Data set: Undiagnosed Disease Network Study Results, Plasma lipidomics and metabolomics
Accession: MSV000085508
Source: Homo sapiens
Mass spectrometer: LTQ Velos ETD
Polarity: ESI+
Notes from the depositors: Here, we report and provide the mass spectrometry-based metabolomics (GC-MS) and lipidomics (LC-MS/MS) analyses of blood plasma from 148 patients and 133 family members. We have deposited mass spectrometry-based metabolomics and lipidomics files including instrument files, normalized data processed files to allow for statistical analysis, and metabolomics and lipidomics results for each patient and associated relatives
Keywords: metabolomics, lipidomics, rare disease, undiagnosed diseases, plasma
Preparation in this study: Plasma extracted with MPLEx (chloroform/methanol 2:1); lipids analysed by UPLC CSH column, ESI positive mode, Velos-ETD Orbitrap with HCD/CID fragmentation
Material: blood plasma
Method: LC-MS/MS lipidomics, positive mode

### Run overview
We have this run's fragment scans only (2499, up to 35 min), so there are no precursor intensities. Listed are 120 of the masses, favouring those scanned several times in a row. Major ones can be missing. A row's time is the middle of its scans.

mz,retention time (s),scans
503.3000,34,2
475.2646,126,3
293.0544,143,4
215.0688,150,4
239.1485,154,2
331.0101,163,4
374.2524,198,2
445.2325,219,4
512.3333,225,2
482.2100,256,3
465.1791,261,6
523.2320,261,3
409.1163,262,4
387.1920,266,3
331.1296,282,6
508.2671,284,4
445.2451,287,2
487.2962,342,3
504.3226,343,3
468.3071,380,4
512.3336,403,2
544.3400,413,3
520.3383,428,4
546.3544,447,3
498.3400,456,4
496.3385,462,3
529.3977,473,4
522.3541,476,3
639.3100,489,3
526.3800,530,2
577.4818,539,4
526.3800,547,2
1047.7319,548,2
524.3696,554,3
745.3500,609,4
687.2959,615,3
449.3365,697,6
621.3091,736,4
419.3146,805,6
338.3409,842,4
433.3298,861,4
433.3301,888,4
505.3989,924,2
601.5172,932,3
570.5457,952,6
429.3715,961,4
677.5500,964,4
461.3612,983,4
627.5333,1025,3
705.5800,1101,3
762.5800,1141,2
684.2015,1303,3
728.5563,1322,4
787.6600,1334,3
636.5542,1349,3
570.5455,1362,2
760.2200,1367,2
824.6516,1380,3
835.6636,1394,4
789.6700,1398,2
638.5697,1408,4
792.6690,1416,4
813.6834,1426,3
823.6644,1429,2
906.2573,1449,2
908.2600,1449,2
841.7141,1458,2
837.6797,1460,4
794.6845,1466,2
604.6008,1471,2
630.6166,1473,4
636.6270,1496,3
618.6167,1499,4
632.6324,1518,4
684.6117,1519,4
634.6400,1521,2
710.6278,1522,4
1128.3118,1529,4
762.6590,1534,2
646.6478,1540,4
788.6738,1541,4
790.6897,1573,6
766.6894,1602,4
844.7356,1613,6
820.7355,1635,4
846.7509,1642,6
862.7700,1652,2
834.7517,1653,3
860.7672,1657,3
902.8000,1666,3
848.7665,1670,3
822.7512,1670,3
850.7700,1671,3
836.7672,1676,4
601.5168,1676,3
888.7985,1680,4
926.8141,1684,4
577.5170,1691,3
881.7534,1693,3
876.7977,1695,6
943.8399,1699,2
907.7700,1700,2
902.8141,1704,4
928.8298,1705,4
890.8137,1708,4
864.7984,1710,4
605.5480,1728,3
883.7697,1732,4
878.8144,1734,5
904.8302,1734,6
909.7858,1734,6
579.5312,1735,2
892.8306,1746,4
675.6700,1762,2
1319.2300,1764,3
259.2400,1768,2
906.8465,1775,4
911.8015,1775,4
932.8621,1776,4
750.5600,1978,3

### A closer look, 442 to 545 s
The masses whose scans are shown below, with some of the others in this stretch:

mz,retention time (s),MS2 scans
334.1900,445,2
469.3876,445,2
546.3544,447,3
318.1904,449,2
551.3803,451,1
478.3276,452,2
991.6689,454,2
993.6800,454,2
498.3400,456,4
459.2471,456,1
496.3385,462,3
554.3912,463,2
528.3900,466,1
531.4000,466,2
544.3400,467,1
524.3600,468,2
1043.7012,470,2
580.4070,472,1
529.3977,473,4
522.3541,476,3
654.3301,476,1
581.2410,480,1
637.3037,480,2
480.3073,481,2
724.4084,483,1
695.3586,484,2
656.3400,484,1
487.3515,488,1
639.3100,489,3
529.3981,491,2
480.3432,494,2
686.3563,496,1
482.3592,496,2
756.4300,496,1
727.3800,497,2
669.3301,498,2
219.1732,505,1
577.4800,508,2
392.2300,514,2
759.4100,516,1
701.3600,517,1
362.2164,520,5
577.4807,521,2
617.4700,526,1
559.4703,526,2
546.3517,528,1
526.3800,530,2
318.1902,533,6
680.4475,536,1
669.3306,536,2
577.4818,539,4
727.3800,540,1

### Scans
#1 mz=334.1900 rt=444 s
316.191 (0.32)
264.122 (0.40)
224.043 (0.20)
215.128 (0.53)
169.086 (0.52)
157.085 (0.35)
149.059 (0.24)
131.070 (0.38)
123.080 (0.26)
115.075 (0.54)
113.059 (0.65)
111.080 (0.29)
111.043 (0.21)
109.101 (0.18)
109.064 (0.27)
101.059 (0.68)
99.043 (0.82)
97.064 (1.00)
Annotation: By mass alone: 131.070 C6H11O3+, 123.080 C8H11O+, 115.075 C6H11O2+, 111.080 C7H11O+, 109.101 C8H13+, 101.059 C5H9O2+.

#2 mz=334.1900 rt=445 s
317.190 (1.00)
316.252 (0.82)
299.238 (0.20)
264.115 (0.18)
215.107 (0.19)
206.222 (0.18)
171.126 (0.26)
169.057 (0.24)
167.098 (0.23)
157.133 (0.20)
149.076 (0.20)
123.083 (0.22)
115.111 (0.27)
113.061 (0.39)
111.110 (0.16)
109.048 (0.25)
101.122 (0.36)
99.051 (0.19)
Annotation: By mass alone: 157.133 C8H17N2O+.

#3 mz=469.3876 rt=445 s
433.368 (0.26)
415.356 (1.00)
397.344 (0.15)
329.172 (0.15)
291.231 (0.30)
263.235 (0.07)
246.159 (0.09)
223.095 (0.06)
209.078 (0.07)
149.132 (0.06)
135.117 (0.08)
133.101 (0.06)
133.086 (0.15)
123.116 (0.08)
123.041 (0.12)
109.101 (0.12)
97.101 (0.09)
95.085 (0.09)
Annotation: Tentative composition C28H53O5+.
Peak formulas, by exact mass: m/z 433.368 C28H49O3+; m/z 415.356 C28H47O2+; m/z 397.344 C28H45O+; m/z 263.235 C18H31O+; m/z 149.132 C11H17+; m/z 135.117 C10H15+; m/z 133.101 C10H13+; m/z 123.116 C9H15+; m/z 109.101 C8H13+; m/z 97.101 C7H13+; m/z 95.085 C7H11+

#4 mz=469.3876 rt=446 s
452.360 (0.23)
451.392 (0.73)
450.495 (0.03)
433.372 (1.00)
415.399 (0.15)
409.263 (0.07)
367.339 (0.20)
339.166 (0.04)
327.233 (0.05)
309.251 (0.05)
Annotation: Tentative composition C28H53O5+. This scan alone may not settle the call.

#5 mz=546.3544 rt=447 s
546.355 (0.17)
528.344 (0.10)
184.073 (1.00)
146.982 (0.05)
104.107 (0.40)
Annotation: Probably LPC 20:3, C28H52NO7P, as [M+H]+.
Peak formulas, by exact mass: m/z 546.355 C28H53NO7P+ (precursor); m/z 528.344 C28H51NO6P+; m/z 184.073 C5H15NO4P+; m/z 104.107 C5H14NO+

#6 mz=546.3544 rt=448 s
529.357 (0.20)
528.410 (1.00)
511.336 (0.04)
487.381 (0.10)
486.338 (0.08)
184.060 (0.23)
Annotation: The ion is C28H53NO7P+. This scan alone may not settle the call. Much of the strong signal is not assigned to this ion.

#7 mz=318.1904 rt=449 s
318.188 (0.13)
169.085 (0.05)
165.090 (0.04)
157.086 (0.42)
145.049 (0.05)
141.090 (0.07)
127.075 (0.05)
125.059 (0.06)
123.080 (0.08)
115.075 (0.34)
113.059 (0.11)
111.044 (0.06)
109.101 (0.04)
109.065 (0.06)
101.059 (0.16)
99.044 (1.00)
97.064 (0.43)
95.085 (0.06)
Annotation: Ion C15H28NO6+, likely [M+NH4]+ of C15H24O6; structure open.
Peak formulas, by exact mass: m/z 318.188 C15H28NO6+ (precursor); m/z 169.085 C9H13O3+; m/z 157.086 C8H13O3+; m/z 145.049 C6H9O4+; m/z 141.090 C8H13O2+; m/z 127.075 C7H11O2+; m/z 125.059 C7H9O2+; m/z 123.080 C8H11O+; m/z 115.075 C6H11O2+; m/z 113.059 C6H9O2+; m/z 111.044 C6H7O2+; m/z 109.101 C8H13+; m/z 109.065 C7H9O+; m/z 101.059 C5H9O2+; m/z 99.044 C5H7O2+; m/z 97.064 C6H9O+; m/z 95.085 C7H11+
Ranked candidates for C15H24O6 [M+NH4]+: CC=COC1C(C2COC(C)(C)O2)OC2OC(C)(C)OC21: 0.11; none of these: 0.89

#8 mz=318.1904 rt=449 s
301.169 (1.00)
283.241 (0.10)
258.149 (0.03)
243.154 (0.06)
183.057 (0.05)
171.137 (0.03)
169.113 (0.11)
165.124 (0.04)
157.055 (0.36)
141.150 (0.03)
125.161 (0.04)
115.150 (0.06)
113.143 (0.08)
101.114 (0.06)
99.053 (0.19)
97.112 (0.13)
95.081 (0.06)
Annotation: The ion is C15H28NO6+. This scan alone may not settle the call. Much of the strong signal is not assigned to this ion.

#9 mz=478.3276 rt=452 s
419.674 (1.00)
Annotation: The ion is C24H49NO6P+. This scan alone may not settle the call.

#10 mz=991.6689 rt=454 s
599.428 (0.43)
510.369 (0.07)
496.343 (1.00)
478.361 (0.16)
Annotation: The ion is C48H101N2O14P2+. This scan alone may not settle the call.
Peak formulas, by exact mass: m/z 510.369 C29H53NO4P+

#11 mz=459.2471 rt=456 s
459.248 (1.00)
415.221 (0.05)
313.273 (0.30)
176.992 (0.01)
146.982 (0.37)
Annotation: Tentatively C=COP(=O)(O)OCC(O)COC(=O)CCCCCCCCCCCCCCC or a related isomer (C21H41O7P, [M+Na]+). Likely class: Glycerophospholipids.
Peak formulas, by exact mass: m/z 459.248 C21H41NaO7P+ (precursor); m/z 415.221 C19H37NaO6P+; m/z 313.273 C19H37O3+; m/z 146.982 C2H5NaO4P+
Ranked candidates for C21H41O7P [M+Na]+: C=COP(=O)(O)OCC(O)COC(=O)CCCCCCCCCCCCCCC: 0.25; CCCCCCCCCCCCCCCC(=O)OCC(O)COP1(=O)OCCO1 (in silico): 0.10; none of these: 0.65

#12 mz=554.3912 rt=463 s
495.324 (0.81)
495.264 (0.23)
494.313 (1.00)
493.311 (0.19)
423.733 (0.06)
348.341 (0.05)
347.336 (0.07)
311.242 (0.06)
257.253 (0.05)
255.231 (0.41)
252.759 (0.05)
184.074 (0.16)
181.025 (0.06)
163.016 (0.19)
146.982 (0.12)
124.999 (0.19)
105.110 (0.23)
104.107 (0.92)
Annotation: Tentative composition C26H57N3O7P+. This scan alone may not settle the call.
Peak formulas, by exact mass: m/z 255.231 C16H31O2+; m/z 184.074 C5H15NO4P+; m/z 181.025 C7H5N2O4+; m/z 163.016 C5H8O4P+; m/z 124.999 C2H6O4P+; m/z 104.107 C5H14NO+

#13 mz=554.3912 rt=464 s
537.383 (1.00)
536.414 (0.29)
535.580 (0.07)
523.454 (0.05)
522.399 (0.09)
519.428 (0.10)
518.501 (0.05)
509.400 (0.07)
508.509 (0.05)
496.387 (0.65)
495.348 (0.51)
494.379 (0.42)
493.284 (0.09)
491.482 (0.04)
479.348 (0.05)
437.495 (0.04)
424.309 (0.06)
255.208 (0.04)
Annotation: Tentative composition C26H57N3O7P+. This scan alone may not settle the call.

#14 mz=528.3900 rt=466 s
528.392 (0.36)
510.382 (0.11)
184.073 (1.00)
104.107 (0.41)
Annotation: Mass differences fit H2O to 510.382. By mass alone: 104.107 C5H14NO+. Ranked ion formulas (unconfirmed): C28H55N3O4P+ 0.08.

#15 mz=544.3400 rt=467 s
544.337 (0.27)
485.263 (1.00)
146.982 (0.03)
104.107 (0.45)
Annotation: Probably LPC 20:4, C28H50NO7P, as [M+H]+.
Peak formulas, by exact mass: m/z 544.337 C28H51NO7P+ (precursor); m/z 485.263 C25H42O7P+; m/z 104.107 C5H14NO+

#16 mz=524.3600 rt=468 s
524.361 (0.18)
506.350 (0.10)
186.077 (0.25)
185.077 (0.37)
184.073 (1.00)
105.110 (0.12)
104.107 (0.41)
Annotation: Tentative composition C26H53NO7P+. What was isolated is the M+2 isotope of that ion.

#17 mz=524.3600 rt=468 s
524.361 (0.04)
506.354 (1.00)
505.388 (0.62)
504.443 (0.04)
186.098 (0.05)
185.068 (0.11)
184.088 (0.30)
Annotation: Tentative composition C26H53NO7P+. What was isolated is the M+2 isotope of that ion.

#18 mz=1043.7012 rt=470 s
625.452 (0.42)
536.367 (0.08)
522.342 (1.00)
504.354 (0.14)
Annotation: The ion is C52H105N2O14P2+. This scan alone may not settle the call. Much of the strong signal is not assigned to this ion.

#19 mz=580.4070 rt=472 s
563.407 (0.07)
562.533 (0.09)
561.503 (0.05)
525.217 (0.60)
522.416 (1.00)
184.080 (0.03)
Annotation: Tentative composition C28H59N3O7P+. This scan alone may not settle the call.

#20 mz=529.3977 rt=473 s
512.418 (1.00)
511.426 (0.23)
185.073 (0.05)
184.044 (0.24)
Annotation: Tentative composition C32H53N2O4+. This scan alone may not settle the call. Much of the strong signal is not assigned to this ion.

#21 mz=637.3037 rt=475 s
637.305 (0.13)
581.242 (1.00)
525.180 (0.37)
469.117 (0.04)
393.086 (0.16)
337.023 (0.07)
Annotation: Tentative composition C33H51O8P2+. Another ion of the same compound would help confirm this.
Peak formulas, by exact mass: m/z 637.305 C33H51O8P2+ (precursor); m/z 581.242 C29H43O8P2+; m/z 525.180 C25H35O8P2+; m/z 469.117 C21H27O8P2+; m/z 393.086 C15H23O8P2+; m/z 337.023 C11H15O8P2+

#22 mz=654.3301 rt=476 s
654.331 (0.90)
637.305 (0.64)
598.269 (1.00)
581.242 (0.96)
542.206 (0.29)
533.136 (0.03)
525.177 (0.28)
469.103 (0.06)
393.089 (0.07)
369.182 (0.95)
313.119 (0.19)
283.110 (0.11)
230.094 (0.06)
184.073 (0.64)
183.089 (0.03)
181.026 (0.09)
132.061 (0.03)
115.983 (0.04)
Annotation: Tentative composition C33H54NO8P2+. This scan alone may not settle the call.
Peak formulas, by exact mass: m/z 654.331 C33H54NO8P2+ (precursor); m/z 637.305 C33H51O8P2+; m/z 598.269 C29H46NO8P2+; m/z 581.242 C29H43O8P2+; m/z 542.206 C25H38NO8P2+; m/z 525.177 C25H35O8P2+; m/z 369.182 C19H30O5P+; m/z 313.119 C15H22O5P+; m/z 230.094 C10H17NO3P+; m/z 184.073 C5H15NO4P+; m/z 181.026 C5H10O5P+

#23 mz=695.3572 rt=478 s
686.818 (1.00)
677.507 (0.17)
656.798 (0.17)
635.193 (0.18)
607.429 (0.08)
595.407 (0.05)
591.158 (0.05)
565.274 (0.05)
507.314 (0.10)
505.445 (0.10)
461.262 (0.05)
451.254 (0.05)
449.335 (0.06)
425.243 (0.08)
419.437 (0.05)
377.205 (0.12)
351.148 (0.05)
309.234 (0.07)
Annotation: Tentative composition C35H57N2O8P2+. Another ion of the same compound would help confirm this.

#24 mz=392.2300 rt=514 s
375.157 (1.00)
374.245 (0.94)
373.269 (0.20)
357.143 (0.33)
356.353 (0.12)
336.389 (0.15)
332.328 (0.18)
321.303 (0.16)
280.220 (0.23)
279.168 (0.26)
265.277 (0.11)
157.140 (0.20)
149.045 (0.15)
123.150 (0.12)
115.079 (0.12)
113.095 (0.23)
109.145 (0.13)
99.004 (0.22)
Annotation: By mass alone: 149.045 C6H5N4O+.

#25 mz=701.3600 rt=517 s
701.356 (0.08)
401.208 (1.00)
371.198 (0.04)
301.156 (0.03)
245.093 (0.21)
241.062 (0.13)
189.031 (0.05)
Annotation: Tentative composition C35H59O10P2+.
Peak formulas, by exact mass: m/z 701.356 C35H59O10P2+ (precursor); m/z 401.208 C20H34O6P+; m/z 245.093 C11H18O4P+; m/z 241.062 C11H14O4P+; m/z 189.031 C7H10O4P+

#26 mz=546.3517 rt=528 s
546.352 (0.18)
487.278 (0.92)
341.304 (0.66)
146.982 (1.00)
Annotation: Probably LPC 18:0, C26H54NO7P, as [M+Na]+.
Peak formulas, by exact mass: m/z 546.352 C26H54NNaO7P+ (precursor); m/z 487.278 C23H45NaO7P+; m/z 341.304 C21H41O3+; m/z 146.982 C2H5NaO4P+

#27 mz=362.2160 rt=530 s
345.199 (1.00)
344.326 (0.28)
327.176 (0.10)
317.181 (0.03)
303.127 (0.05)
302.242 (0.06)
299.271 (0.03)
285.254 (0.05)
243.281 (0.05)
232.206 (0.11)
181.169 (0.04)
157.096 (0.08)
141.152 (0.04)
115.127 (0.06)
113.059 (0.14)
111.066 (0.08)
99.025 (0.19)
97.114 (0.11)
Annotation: The ion is C17H32NO7+. This scan alone may not settle the call.

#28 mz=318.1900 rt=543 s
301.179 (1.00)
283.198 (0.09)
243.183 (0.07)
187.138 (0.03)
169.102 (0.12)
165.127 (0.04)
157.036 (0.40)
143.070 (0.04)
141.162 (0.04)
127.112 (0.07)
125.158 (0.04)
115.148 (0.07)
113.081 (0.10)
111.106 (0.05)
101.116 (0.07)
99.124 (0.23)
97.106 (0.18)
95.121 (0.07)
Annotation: The ion is C15H28NO6+. This scan alone may not settle the call. Much of the strong signal is not assigned to this ion.

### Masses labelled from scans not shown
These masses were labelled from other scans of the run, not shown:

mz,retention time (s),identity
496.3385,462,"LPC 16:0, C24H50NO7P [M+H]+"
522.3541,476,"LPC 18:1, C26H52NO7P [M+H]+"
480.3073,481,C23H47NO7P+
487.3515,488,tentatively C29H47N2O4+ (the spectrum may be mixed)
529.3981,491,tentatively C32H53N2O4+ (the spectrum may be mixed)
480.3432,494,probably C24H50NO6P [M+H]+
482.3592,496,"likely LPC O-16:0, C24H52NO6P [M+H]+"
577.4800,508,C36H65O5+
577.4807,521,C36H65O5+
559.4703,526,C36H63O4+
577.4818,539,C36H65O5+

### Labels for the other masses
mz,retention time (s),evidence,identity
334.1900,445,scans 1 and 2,unassigned
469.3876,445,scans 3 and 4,tentatively C28H53O5+
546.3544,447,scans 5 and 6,"likely LPC 20:3, C28H52NO7P [M+H]+"
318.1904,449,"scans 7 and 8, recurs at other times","probably C15H24O6 [M+NH4]+ (perhaps background, or a peak's tail)"
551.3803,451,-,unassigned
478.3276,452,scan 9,probably C24H49NO6P+
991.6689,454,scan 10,probably C48H101N2O14P2+
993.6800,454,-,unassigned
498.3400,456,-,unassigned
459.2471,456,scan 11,"tentatively C=COP(=O)(O)OCC(O)COC(=O)CCCCCCCCCCCCCCC or an isomer, C21H41O7P [M+Na]+"
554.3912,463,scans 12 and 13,tentatively C26H57N3O7P+
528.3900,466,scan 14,unassigned
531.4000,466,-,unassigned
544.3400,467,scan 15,"likely LPC 20:4, C28H50NO7P [M+H]+"
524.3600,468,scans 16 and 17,perhaps an isotope peak of C26H53NO7P+
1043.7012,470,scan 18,probably C52H105N2O14P2+ (the spectrum may be mixed)
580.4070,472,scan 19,tentatively C28H59N3O7P+
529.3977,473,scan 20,tentatively C32H53N2O4+ (the spectrum may be mixed)
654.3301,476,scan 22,tentatively C33H54NO8P2+
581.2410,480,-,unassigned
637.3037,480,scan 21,tentatively C33H51O8P2+
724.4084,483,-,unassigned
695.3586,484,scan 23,tentatively C35H57N2O8P2+
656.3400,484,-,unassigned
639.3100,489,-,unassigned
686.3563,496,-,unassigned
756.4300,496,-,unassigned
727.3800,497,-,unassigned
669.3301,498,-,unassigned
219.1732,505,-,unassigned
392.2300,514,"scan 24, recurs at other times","unassigned (perhaps background, or a peak's tail)"
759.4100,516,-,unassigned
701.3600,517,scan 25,tentatively C35H59O10P2+
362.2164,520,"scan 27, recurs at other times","probably C17H32NO7+ (perhaps background, or a peak's tail)"
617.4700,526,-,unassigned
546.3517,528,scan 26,"likely LPC 18:0, C26H54NO7P [M+Na]+"
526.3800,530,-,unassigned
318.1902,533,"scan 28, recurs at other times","probably C15H28NO6+ (the spectrum may be mixed) (perhaps background, or a peak's tail)"
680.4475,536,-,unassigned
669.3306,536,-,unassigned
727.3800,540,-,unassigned